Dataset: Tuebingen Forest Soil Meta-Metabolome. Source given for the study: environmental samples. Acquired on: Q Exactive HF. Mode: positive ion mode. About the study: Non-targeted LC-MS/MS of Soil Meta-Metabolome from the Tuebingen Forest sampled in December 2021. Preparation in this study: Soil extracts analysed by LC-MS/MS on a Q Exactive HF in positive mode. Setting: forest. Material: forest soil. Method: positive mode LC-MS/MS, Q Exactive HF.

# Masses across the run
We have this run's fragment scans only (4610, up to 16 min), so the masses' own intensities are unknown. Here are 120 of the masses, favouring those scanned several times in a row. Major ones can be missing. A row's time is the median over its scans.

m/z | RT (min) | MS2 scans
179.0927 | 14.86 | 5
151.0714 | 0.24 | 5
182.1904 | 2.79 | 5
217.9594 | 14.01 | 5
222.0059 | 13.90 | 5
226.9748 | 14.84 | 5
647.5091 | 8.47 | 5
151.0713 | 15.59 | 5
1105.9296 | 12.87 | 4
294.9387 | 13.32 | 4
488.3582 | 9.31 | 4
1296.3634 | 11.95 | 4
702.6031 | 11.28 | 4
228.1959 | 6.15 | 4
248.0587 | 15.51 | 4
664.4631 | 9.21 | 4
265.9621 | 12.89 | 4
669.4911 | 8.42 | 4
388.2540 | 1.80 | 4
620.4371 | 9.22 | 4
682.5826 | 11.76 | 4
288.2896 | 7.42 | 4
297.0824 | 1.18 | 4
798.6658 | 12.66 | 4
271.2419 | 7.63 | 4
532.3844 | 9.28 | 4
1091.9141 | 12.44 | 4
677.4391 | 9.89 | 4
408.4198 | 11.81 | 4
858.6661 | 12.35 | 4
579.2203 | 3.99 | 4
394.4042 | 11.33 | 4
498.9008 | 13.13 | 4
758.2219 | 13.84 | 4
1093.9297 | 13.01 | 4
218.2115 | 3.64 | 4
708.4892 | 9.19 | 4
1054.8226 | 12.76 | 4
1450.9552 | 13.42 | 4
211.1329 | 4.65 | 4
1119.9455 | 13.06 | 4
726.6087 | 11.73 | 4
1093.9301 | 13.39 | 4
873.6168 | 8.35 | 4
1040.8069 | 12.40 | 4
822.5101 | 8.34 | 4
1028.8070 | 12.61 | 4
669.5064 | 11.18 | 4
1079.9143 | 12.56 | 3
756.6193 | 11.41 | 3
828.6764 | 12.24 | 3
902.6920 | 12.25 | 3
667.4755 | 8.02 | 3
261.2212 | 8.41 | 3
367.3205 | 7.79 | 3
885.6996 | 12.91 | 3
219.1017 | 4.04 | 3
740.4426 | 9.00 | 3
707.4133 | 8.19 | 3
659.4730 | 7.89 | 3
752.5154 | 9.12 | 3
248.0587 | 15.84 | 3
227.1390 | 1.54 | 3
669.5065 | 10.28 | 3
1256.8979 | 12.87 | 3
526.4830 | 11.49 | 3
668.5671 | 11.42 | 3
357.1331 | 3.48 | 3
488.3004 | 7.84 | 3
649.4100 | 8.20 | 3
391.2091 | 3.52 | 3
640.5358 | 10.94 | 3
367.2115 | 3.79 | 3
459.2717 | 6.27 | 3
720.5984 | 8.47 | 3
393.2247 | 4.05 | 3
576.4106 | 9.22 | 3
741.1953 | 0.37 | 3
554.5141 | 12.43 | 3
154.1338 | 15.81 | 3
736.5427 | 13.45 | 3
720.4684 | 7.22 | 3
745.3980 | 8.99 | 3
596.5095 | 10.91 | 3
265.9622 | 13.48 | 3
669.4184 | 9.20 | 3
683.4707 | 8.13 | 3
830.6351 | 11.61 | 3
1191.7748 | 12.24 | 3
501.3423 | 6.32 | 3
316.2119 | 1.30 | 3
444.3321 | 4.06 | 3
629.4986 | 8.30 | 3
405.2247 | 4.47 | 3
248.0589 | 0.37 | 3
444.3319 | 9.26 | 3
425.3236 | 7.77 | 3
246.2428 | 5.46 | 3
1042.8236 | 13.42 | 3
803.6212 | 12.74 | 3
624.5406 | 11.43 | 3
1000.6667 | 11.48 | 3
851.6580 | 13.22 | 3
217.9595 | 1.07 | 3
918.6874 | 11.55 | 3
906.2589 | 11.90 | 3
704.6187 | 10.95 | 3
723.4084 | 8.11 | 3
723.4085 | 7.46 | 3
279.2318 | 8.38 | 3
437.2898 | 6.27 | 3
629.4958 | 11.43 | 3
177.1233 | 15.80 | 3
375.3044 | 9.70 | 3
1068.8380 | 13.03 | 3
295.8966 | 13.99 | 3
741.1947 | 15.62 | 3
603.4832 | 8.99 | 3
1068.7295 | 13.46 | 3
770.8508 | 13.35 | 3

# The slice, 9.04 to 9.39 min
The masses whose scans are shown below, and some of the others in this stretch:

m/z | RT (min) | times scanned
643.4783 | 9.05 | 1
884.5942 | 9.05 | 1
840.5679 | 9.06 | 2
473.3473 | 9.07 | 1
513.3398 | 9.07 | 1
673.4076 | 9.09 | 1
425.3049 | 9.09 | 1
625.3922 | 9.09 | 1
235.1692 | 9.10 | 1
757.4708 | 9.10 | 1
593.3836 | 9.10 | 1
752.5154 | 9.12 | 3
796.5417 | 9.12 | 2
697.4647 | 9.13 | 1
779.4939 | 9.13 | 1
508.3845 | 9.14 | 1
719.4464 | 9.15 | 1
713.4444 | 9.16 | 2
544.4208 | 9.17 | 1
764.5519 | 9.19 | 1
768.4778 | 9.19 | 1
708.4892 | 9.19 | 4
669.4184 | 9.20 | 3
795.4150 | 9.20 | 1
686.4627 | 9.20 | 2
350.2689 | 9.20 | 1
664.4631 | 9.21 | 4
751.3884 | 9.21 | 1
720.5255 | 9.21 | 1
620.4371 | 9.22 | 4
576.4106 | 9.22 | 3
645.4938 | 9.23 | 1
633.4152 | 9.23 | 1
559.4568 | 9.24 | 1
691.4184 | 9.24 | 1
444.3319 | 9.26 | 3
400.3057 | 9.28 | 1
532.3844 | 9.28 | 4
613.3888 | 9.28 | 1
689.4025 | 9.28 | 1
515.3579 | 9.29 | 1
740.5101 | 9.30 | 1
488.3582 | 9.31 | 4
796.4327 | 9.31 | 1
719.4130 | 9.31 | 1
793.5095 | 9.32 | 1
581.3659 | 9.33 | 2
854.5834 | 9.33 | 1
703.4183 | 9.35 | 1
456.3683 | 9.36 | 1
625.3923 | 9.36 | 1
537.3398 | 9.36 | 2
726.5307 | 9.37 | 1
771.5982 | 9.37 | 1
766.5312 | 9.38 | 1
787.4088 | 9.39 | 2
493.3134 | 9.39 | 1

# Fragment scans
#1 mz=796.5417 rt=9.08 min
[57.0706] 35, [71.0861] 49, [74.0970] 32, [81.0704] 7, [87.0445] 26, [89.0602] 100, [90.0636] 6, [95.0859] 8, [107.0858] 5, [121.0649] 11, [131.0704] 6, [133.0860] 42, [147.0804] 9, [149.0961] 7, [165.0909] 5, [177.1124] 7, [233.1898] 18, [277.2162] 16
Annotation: The ion is C40H78NO14+. Estimated probability 0.98.
Annotated peaks:
  57.0706: C4H9+
  71.0861: C5H11+
  81.0704: C6H9+
  87.0445: C4H7O2+
  89.0602: C4H9O2+
  95.0859: C7H11+
  107.0858: C8H11+
  121.0649: C8H9O+
  131.0704: C6H11O3+
  147.0804: C10H11O+
  149.0961: C10H13O+
  165.0909: C10H13O2+
  177.1124: C8H17O4+
  233.1898: C16H25O+
  277.2162: C18H29O2+

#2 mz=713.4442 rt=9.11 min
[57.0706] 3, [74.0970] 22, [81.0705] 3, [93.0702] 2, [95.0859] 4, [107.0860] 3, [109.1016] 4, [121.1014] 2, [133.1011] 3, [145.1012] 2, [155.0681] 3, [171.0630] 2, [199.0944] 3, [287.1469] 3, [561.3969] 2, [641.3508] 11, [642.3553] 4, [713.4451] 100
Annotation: Tentative composition C36H66NaO12+. Another ion of the same compound would help confirm this. Estimated probability 0.84.
Annotated peaks:
  57.0706: C4H9+
  81.0705: C6H9+
  93.0702: C7H9+
  95.0859: C7H11+
  107.0860: C8H11+
  109.1016: C8H13+
  155.0681: C6H12NaO3+
  171.0630: C6H12NaO4+
  199.0944: C8H16NaO4+
  287.1469: C12H24NaO6+
  561.3969: C28H58NaO9+ (C8H8O3 lost)
  641.3508: C31H54NaO12+ (C5H12 lost)
  713.4451: C36H66NaO12+ (precursor)

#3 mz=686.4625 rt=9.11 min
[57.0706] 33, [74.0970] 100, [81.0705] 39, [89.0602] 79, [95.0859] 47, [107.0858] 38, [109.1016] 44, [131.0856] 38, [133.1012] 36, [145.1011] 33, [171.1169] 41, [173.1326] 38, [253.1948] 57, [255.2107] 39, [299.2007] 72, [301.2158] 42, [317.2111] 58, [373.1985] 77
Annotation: Tentative composition C40H64NO8+. Estimated probability 0.62.
Annotated peaks:
  57.0706: C4H9+
  81.0705: C6H9+
  95.0859: C7H11+
  107.0858: C8H11+
  109.1016: C8H13+
  131.0856: C10H11+
  171.1169: C13H15+
  173.1326: C13H17+
  253.1948: C19H25+
  255.2107: C19H27+
  299.2007: C20H27O2+
  301.2158: C20H29O2+
  317.2111: C20H29O3+

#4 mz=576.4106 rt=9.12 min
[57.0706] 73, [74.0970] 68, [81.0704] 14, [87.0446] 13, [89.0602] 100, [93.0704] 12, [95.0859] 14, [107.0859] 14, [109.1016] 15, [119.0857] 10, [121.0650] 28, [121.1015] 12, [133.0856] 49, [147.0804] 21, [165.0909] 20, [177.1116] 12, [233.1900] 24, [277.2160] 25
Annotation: Tentative composition C30H58NO9+. Estimated probability 0.60.
Annotated peaks:
  57.0706: C4H9+
  81.0704: C6H9+
  87.0446: C4H7O2+
  89.0602: C4H9O2+
  93.0704: C7H9+
  95.0859: C7H11+
  107.0859: C8H11+
  109.1016: C8H13+
  119.0857: C9H11+
  121.0650: C8H9O+
  147.0804: C10H11O+
  165.0909: C10H13O2+
  177.1116: C8H17O4+
  233.1900: C16H25O+
  277.2160: C18H29O2+

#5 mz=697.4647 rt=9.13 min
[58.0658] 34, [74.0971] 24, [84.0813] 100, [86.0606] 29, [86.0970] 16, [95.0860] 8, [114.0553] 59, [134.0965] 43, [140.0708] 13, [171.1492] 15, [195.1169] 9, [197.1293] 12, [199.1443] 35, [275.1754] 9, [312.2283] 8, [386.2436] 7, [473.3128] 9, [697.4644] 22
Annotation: Fragments with one fitting formula: 171.1492 C9H19N2O+, 140.0708 C7H10NO2+, 134.0965 C9H12N+, 114.0553 C5H8NO2+, 95.0860 C7H11+, 86.0606 C4H8NO+, 84.0813 C5H10N+. Commonly read as 84.0813 (lysine or pipecolate immonium), though other structures fit.

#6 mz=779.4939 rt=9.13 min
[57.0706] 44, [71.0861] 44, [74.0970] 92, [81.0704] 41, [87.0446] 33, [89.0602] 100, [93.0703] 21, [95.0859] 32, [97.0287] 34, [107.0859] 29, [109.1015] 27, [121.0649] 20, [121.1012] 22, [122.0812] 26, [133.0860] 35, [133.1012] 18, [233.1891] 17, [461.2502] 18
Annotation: Tentative composition C43H71O12+. Estimated probability 0.57.
Annotated peaks:
  57.0706: C4H9+
  71.0861: C5H11+
  81.0704: C6H9+
  87.0446: C4H7O2+
  93.0703: C7H9+
  95.0859: C7H11+
  97.0287: C5H5O2+
  107.0859: C8H11+
  109.1015: C8H13+
  121.0649: C8H9O+

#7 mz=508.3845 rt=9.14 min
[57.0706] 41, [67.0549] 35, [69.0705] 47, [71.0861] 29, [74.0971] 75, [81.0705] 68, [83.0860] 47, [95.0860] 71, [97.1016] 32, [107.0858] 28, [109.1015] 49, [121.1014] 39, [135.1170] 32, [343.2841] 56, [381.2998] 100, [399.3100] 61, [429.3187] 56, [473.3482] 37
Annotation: Precursor loses H2O + NH3 to 473.3482. Fragments with one fitting formula: 109.1015 C8H13+, 107.0858 C8H11+, 97.1016 C7H13+, 95.0860 C7H11+, 83.0860 C6H11+.

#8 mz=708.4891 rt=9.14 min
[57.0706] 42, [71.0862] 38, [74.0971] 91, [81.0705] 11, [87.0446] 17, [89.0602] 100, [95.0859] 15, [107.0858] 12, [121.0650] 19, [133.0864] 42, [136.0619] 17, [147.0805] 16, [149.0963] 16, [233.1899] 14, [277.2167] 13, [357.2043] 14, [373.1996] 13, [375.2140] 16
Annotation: The ion is C36H70NO12+. Estimated probability 0.94. Class: Benzene and substituted derivatives. This scan alone may not settle the call.
Annotated peaks:
  57.0706: C4H9+
  71.0862: C5H11+
  81.0705: C6H9+
  87.0446: C4H7O2+
  89.0602: C4H9O2+
  95.0859: C7H11+
  107.0858: C8H11+
  121.0650: C8H9O+
  147.0805: C10H11O+
  149.0963: C10H13O+
  233.1899: C16H25O+
  277.2167: C18H29O2+

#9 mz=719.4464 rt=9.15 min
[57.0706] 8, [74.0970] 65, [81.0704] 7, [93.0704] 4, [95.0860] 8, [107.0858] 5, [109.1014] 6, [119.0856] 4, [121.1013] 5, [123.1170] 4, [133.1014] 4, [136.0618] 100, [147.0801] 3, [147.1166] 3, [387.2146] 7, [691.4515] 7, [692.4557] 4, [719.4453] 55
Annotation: Fragments with one fitting formula: 136.0618 C5H6N5+, 109.1014 C8H13+, 95.0860 C7H11+, 81.0704 C6H9+. Commonly read as 136.0618 (protonated adenine), though other structures fit.

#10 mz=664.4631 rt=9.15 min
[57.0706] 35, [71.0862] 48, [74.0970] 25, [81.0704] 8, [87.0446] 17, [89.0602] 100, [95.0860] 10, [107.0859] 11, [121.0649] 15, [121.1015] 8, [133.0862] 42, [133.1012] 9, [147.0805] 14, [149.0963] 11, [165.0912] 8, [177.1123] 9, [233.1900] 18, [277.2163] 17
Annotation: The ion is C34H66NO11+. Estimated probability 0.98.
Annotated peaks:
  57.0706: C4H9+
  71.0862: C5H11+
  81.0704: C6H9+
  87.0446: C4H7O2+
  89.0602: C4H9O2+
  95.0860: C7H11+
  107.0859: C8H11+
  121.0649: C8H9O+
  147.0805: C10H11O+
  149.0963: C10H13O+
  165.0912: C10H13O2+
  177.1123: C8H17O4+
  233.1900: C16H25O+
  277.2163: C18H29O2+

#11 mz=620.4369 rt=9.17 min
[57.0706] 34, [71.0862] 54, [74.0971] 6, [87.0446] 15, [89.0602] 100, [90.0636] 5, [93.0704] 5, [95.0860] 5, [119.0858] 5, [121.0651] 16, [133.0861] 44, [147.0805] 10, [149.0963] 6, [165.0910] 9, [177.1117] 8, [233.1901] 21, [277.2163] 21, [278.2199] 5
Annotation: Tentatively CCCCCCCCc1ccc(OCCOCCOCCOCCOCCOCCOCCOCCOCCO)cc1 or a related isomer (C32H58O10, [M+NH4]+). Estimated probability 0.52.
Annotated peaks:
  57.0706: C4H9+
  71.0862: C5H11+
  87.0446: C4H7O2+
  89.0602: C4H9O2+
  93.0704: C7H9+
  95.0860: C7H11+
  119.0858: C9H11+
  121.0651: C8H9O+
  147.0805: C10H11O+
  149.0963: C10H13O+
  165.0910: C10H13O2+
  177.1117: C8H17O4+
  233.1901: C16H25O+
  277.2163: C18H29O2+

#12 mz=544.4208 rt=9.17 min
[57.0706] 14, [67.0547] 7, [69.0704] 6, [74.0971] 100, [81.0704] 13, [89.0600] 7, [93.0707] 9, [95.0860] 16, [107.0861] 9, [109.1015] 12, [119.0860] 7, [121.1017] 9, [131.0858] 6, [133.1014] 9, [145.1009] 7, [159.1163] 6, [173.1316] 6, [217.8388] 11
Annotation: Fragments with one fitting formula: 131.0858 C10H11+, 119.0860 C9H11+, 109.1015 C8H13+, 107.0861 C8H11+, 95.0860 C7H11+, 89.0600 C4H9O2+, 81.0704 C6H9+, 69.0704 C5H9+, 67.0547 C5H7+.

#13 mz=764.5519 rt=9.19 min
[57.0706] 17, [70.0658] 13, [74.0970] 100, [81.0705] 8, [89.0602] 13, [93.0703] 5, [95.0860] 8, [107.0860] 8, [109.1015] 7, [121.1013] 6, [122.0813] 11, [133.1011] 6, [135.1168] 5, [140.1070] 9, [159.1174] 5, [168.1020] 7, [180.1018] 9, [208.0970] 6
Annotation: Fragments with one fitting formula: 140.1070 C8H14NO+, 122.0813 C4H12NO3+, 109.1015 C8H13+, 107.0860 C8H11+, 95.0860 C7H11+, 93.0703 C7H9+, 89.0602 C4H9O2+.

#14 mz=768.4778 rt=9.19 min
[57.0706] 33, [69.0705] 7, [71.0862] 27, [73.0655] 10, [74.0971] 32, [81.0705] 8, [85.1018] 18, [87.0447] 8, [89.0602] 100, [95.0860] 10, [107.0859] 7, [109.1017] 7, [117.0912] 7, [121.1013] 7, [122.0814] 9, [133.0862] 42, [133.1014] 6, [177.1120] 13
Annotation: Fragments with one fitting formula: 122.0814 C4H12NO3+, 117.0912 C6H13O2+, 109.1017 C8H13+, 107.0859 C8H11+, 95.0860 C7H11+, 89.0602 C4H9O2+, 85.1018 C6H13+. Commonly read as 89.0602 (polyethylene glycol unit), though other structures fit.

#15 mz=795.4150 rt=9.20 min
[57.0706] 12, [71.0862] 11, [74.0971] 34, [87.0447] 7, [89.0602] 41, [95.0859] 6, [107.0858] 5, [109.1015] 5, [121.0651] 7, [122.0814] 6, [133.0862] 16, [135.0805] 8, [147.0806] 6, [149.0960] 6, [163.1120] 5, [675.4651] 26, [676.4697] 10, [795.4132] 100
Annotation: Fragments with one fitting formula: 163.1120 C11H15O+, 149.0960 C10H13O+, 135.0805 C9H11O+, 122.0814 C4H12NO3+, 121.0651 C8H9O+, 109.1015 C8H13+, 107.0858 C8H11+, 95.0859 C7H11+, 89.0602 C4H9O2+. Commonly read as 89.0602 (polyethylene glycol unit), though other structures fit.

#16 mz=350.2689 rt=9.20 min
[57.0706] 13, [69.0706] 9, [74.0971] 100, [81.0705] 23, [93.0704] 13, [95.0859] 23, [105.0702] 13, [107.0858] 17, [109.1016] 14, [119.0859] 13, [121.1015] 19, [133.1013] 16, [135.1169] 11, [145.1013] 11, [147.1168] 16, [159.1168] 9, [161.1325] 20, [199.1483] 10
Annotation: The ion is C21H36NO3+. Estimated probability 1.00.
Annotated peaks:
  57.0706: C4H9+
  69.0706: C5H9+
  81.0705: C6H9+
  93.0704: C7H9+
  95.0859: C7H11+
  105.0702: C8H9+
  107.0858: C8H11+
  109.1016: C8H13+
  119.0859: C9H11+
  161.1325: C12H17+ (C9H19NO3 lost)

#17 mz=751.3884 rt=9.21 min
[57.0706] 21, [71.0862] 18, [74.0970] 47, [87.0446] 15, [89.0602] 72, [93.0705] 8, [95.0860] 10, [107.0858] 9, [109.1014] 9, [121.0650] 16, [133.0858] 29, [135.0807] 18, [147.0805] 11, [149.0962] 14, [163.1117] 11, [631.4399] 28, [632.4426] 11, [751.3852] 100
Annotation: Fragments with one fitting formula: 163.1117 C11H15O+, 149.0962 C10H13O+, 135.0807 C9H11O+, 121.0650 C8H9O+, 109.1014 C8H13+, 107.0858 C8H11+, 95.0860 C7H11+, 89.0602 C4H9O2+, 87.0446 C4H7O2+. Commonly read as 89.0602 (polyethylene glycol unit), though other structures fit.

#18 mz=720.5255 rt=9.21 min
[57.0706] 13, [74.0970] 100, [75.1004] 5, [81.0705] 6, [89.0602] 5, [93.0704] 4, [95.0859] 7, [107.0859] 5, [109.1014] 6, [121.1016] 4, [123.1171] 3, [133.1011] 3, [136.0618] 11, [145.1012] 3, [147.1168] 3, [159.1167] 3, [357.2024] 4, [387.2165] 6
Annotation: Fragments with one fitting formula: 136.0618 C5H6N5+, 109.1014 C8H13+, 107.0859 C8H11+, 95.0859 C7H11+.

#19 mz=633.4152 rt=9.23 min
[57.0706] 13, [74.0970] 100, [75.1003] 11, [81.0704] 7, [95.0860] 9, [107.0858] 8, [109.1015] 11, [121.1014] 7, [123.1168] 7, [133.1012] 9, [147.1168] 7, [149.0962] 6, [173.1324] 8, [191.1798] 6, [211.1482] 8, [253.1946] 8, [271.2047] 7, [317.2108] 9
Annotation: Tentative composition C40H57O6+. Much of the strong signal is not assigned to this ion.

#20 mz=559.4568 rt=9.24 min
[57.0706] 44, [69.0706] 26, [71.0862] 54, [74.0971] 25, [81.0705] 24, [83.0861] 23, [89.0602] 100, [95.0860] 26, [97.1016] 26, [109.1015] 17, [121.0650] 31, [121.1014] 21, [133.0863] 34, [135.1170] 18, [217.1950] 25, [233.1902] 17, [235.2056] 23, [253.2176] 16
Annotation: Fragments with one fitting formula: 121.0650 C8H9O+, 109.1015 C8H13+, 97.1016 C7H13+, 95.0860 C7H11+, 89.0602 C4H9O2+. Commonly read as 89.0602 (polyethylene glycol unit), though other structures fit.

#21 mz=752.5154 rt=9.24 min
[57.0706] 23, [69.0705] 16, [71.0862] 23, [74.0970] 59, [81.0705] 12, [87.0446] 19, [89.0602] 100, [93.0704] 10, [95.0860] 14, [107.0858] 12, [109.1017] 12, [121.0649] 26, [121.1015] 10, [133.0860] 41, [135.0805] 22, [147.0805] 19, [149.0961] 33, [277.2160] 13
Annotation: Tentative composition C38H74NO13+. This scan alone may not settle the call. Estimated probability 0.81.
Annotated peaks:
  57.0706: C4H9+
  69.0705: C5H9+
  71.0862: C5H11+
  81.0705: C6H9+
  87.0446: C4H7O2+
  89.0602: C4H9O2+
  93.0704: C7H9+
  95.0860: C7H11+
  107.0858: C8H11+
  109.1017: C8H13+
  121.0649: C8H9O+
  135.0805: C9H11O+
  147.0805: C10H11O+
  149.0961: C10H13O+
  277.2160: C18H29O2+

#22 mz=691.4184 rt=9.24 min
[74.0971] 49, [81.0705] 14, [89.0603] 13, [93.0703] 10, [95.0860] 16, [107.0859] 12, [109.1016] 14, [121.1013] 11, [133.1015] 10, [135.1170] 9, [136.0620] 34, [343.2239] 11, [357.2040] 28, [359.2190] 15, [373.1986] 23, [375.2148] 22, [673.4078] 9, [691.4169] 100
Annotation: Tentative composition C40H60NaO8+. The call may need more than this one scan. Estimated probability 0.54.
Annotated peaks:
  81.0705: C6H9+
  93.0703: C7H9+
  95.0860: C7H11+
  107.0859: C8H11+
  109.1016: C8H13+
  343.2239: C20H32NaO3+
  357.2040: C20H30NaO4+
  359.2190: C20H32NaO4+
  373.1986: C20H30NaO5+
  375.2148: C20H32NaO5+
  673.4078: C40H58NaO7+ (H2O lost)
  691.4169: C40H60NaO8+ (precursor)

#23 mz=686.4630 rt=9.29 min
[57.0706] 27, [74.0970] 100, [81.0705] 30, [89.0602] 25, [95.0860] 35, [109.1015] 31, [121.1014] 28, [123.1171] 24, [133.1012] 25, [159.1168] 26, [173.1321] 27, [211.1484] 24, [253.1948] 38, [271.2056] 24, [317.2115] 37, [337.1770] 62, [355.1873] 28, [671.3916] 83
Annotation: Tentative composition C40H64NO8+. Estimated probability 0.52.
Annotated peaks:
  57.0706: C4H9+
  81.0705: C6H9+
  95.0860: C7H11+
  109.1015: C8H13+
  173.1321: C13H17+
  211.1484: C16H19+
  253.1948: C19H25+
  271.2056: C19H27O+
  317.2115: C20H29O3+

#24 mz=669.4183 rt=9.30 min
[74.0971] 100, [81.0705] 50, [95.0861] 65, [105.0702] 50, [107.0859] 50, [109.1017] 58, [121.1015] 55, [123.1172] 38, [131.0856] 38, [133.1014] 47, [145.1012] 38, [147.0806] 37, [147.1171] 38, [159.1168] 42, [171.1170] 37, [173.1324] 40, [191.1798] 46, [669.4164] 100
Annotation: Ion C34H62NaO11+, likely [M+Na]+ of C34H62O11; structure open. Another ion of the same compound would help confirm this. Estimated probability 0.70.
Annotated peaks:
  81.0705: C6H9+
  95.0861: C7H11+
  105.0702: C8H9+
  107.0859: C8H11+
  109.1017: C8H13+
  131.0856: C10H11+
  147.0806: C10H11O+
  171.1170: C13H15+
  173.1324: C13H17+
  191.1798: C14H23+
  669.4164: C34H62NaO11+ (precursor)

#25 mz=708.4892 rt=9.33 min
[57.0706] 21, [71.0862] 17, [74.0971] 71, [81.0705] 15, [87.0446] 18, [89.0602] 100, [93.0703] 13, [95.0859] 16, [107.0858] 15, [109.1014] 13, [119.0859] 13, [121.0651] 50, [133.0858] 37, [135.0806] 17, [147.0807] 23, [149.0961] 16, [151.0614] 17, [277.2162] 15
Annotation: Tentative composition C36H70NO12+. This scan alone may not settle the call. Estimated probability 0.90.
Annotated peaks:
  57.0706: C4H9+
  71.0862: C5H11+
  81.0705: C6H9+
  87.0446: C4H7O2+
  89.0602: C4H9O2+
  93.0703: C7H9+
  95.0859: C7H11+
  107.0858: C8H11+
  109.1014: C8H13+
  119.0859: C9H11+
  121.0651: C8H9O+
  135.0806: C9H11O+
  147.0807: C10H11O+
  149.0961: C10H13O+
  277.2162: C18H29O2+

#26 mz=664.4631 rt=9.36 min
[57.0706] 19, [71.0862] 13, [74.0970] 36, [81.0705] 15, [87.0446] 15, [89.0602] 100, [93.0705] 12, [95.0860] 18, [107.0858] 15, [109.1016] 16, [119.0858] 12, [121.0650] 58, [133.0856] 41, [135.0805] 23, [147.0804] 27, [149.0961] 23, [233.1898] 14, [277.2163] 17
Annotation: Comes out with scan 24, and the two masses fit one molecule, C34H62O11, as [M+Na]+ there and [M+NH4]+ here. That would make the ion C34H66NO11+.
Annotated peaks:
  57.0706: C4H9+
  71.0862: C5H11+
  81.0705: C6H9+
  87.0446: C4H7O2+
  89.0602: C4H9O2+
  93.0705: C7H9+
  95.0860: C7H11+
  107.0858: C8H11+
  109.1016: C8H13+
  119.0858: C9H11+
  121.0650: C8H9O+
  135.0805: C9H11O+
  147.0804: C10H11O+
  149.0961: C10H13O+
  233.1898: C16H25O+
  277.2163: C18H29O2+

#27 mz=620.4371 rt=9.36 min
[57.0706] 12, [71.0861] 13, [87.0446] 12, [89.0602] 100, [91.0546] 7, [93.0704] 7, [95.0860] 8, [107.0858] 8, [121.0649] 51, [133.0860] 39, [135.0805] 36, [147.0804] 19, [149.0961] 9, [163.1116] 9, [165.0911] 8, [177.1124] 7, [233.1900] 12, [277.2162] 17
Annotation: Tentative composition C32H62NO10+. This scan alone may not settle the call. Estimated probability 0.82.
Annotated peaks:
  57.0706: C4H9+
  71.0861: C5H11+
  87.0446: C4H7O2+
  89.0602: C4H9O2+
  91.0546: C7H7+
  93.0704: C7H9+
  95.0860: C7H11+
  107.0858: C8H11+
  121.0649: C8H9O+
  135.0805: C9H11O+
  147.0804: C10H11O+
  149.0961: C10H13O+
  163.1116: C11H15O+
  165.0911: C10H13O2+
  177.1124: C8H17O4+
  233.1900: C16H25O+
  277.2162: C18H29O2+

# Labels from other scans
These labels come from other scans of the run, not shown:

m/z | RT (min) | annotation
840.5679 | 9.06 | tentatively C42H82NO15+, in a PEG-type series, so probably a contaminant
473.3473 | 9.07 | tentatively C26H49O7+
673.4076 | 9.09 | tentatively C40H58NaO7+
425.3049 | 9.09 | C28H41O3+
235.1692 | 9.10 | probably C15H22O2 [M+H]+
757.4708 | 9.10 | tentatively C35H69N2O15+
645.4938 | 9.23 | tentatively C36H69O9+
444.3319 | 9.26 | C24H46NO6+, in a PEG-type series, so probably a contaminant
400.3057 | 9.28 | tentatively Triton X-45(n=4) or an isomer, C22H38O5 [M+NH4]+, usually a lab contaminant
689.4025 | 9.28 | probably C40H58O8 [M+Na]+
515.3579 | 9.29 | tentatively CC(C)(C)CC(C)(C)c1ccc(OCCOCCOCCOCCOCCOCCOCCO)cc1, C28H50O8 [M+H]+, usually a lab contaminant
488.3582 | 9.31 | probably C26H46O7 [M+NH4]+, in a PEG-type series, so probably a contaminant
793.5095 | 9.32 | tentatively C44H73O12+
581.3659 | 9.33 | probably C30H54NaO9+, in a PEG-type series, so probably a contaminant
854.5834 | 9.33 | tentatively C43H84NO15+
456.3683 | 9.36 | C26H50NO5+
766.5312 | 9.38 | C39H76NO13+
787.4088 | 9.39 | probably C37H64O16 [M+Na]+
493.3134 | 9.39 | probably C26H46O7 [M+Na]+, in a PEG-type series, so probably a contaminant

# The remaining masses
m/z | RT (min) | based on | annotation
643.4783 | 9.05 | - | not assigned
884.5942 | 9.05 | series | likely a PEG-type polymer or detergent, one of a series 44.026 Da apart in neutral mass
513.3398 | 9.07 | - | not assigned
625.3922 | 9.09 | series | likely a PEG-type polymer or detergent, one of a series 44.026 Da apart in neutral mass
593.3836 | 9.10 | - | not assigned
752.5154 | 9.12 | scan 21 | tentatively C38H74NO13+, in a PEG-type series, so probably a contaminant
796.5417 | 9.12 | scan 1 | C40H78NO14+, in a PEG-type series, so probably a contaminant
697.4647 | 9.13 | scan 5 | not assigned
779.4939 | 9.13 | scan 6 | tentatively C43H71O12+
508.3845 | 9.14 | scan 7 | not assigned
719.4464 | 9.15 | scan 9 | not assigned
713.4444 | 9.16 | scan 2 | tentatively C36H66NaO12+, in a PEG-type series, so probably a contaminant
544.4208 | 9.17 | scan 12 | not assigned
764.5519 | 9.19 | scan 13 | not assigned
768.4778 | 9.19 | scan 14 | not assigned
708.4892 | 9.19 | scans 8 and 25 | probably C36H70NO12+, in a PEG-type series, so probably a contaminant
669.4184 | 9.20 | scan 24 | probably C34H62O11 [M+Na]+, in a PEG-type series, so probably a contaminant
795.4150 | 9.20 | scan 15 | not assigned
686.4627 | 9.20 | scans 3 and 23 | tentatively C40H64NO8+
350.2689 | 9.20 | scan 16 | C21H36NO3+
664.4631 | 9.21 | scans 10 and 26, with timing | probably [M+NH4]+ of the molecule that gives 669.4184 (C34H62O11), in a PEG-type series, so probably a contaminant
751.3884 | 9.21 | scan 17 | not assigned
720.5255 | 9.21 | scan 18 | not assigned
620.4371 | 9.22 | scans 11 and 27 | tentatively CCCCCCCCc1ccc(OCCOCCOCCOCCOCCOCCOCCOCCOCCO)cc1 or an isomer, C32H58O10 [M+NH4]+, usually a lab contaminant
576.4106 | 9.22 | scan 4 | tentatively C30H58NO9+, in a PEG-type series, so probably a contaminant
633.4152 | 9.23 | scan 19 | tentatively C40H57O6+ (the spectrum may be mixed)
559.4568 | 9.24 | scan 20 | not assigned
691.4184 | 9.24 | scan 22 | tentatively C40H60NaO8+
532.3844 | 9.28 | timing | probably [M+NH4]+ of the molecule that gives 515.3579 (C28H50O8), usually a lab contaminant
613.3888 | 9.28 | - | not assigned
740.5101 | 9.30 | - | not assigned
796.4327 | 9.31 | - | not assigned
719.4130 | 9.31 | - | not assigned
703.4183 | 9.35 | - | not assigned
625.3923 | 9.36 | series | likely a PEG-type polymer or detergent, one of a series 44.026 Da apart in neutral mass
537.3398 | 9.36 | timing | probably [M+Na]+ of the molecule that gives 515.3579 (C28H50O8), usually a lab contaminant
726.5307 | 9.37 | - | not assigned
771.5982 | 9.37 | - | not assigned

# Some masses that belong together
- At 9.20 min, 2 masses probably come from one molecule, C34H62O11, in a PEG-type series, so probably a contaminant: 669.4184 [M+Na]+ and 664.4631 [M+NH4]+.
- At 9.29 min, 3 masses probably come from one molecule, tentatively CC(C)(C)CC(C)(C)c1ccc(OCCOCCOCCOCCOCCOCCOCCO)cc1 (C28H50O8), usually a lab contaminant: 515.3579 [M+H]+, 537.3398 [M+Na]+ and 532.3844 [M+NH4]+.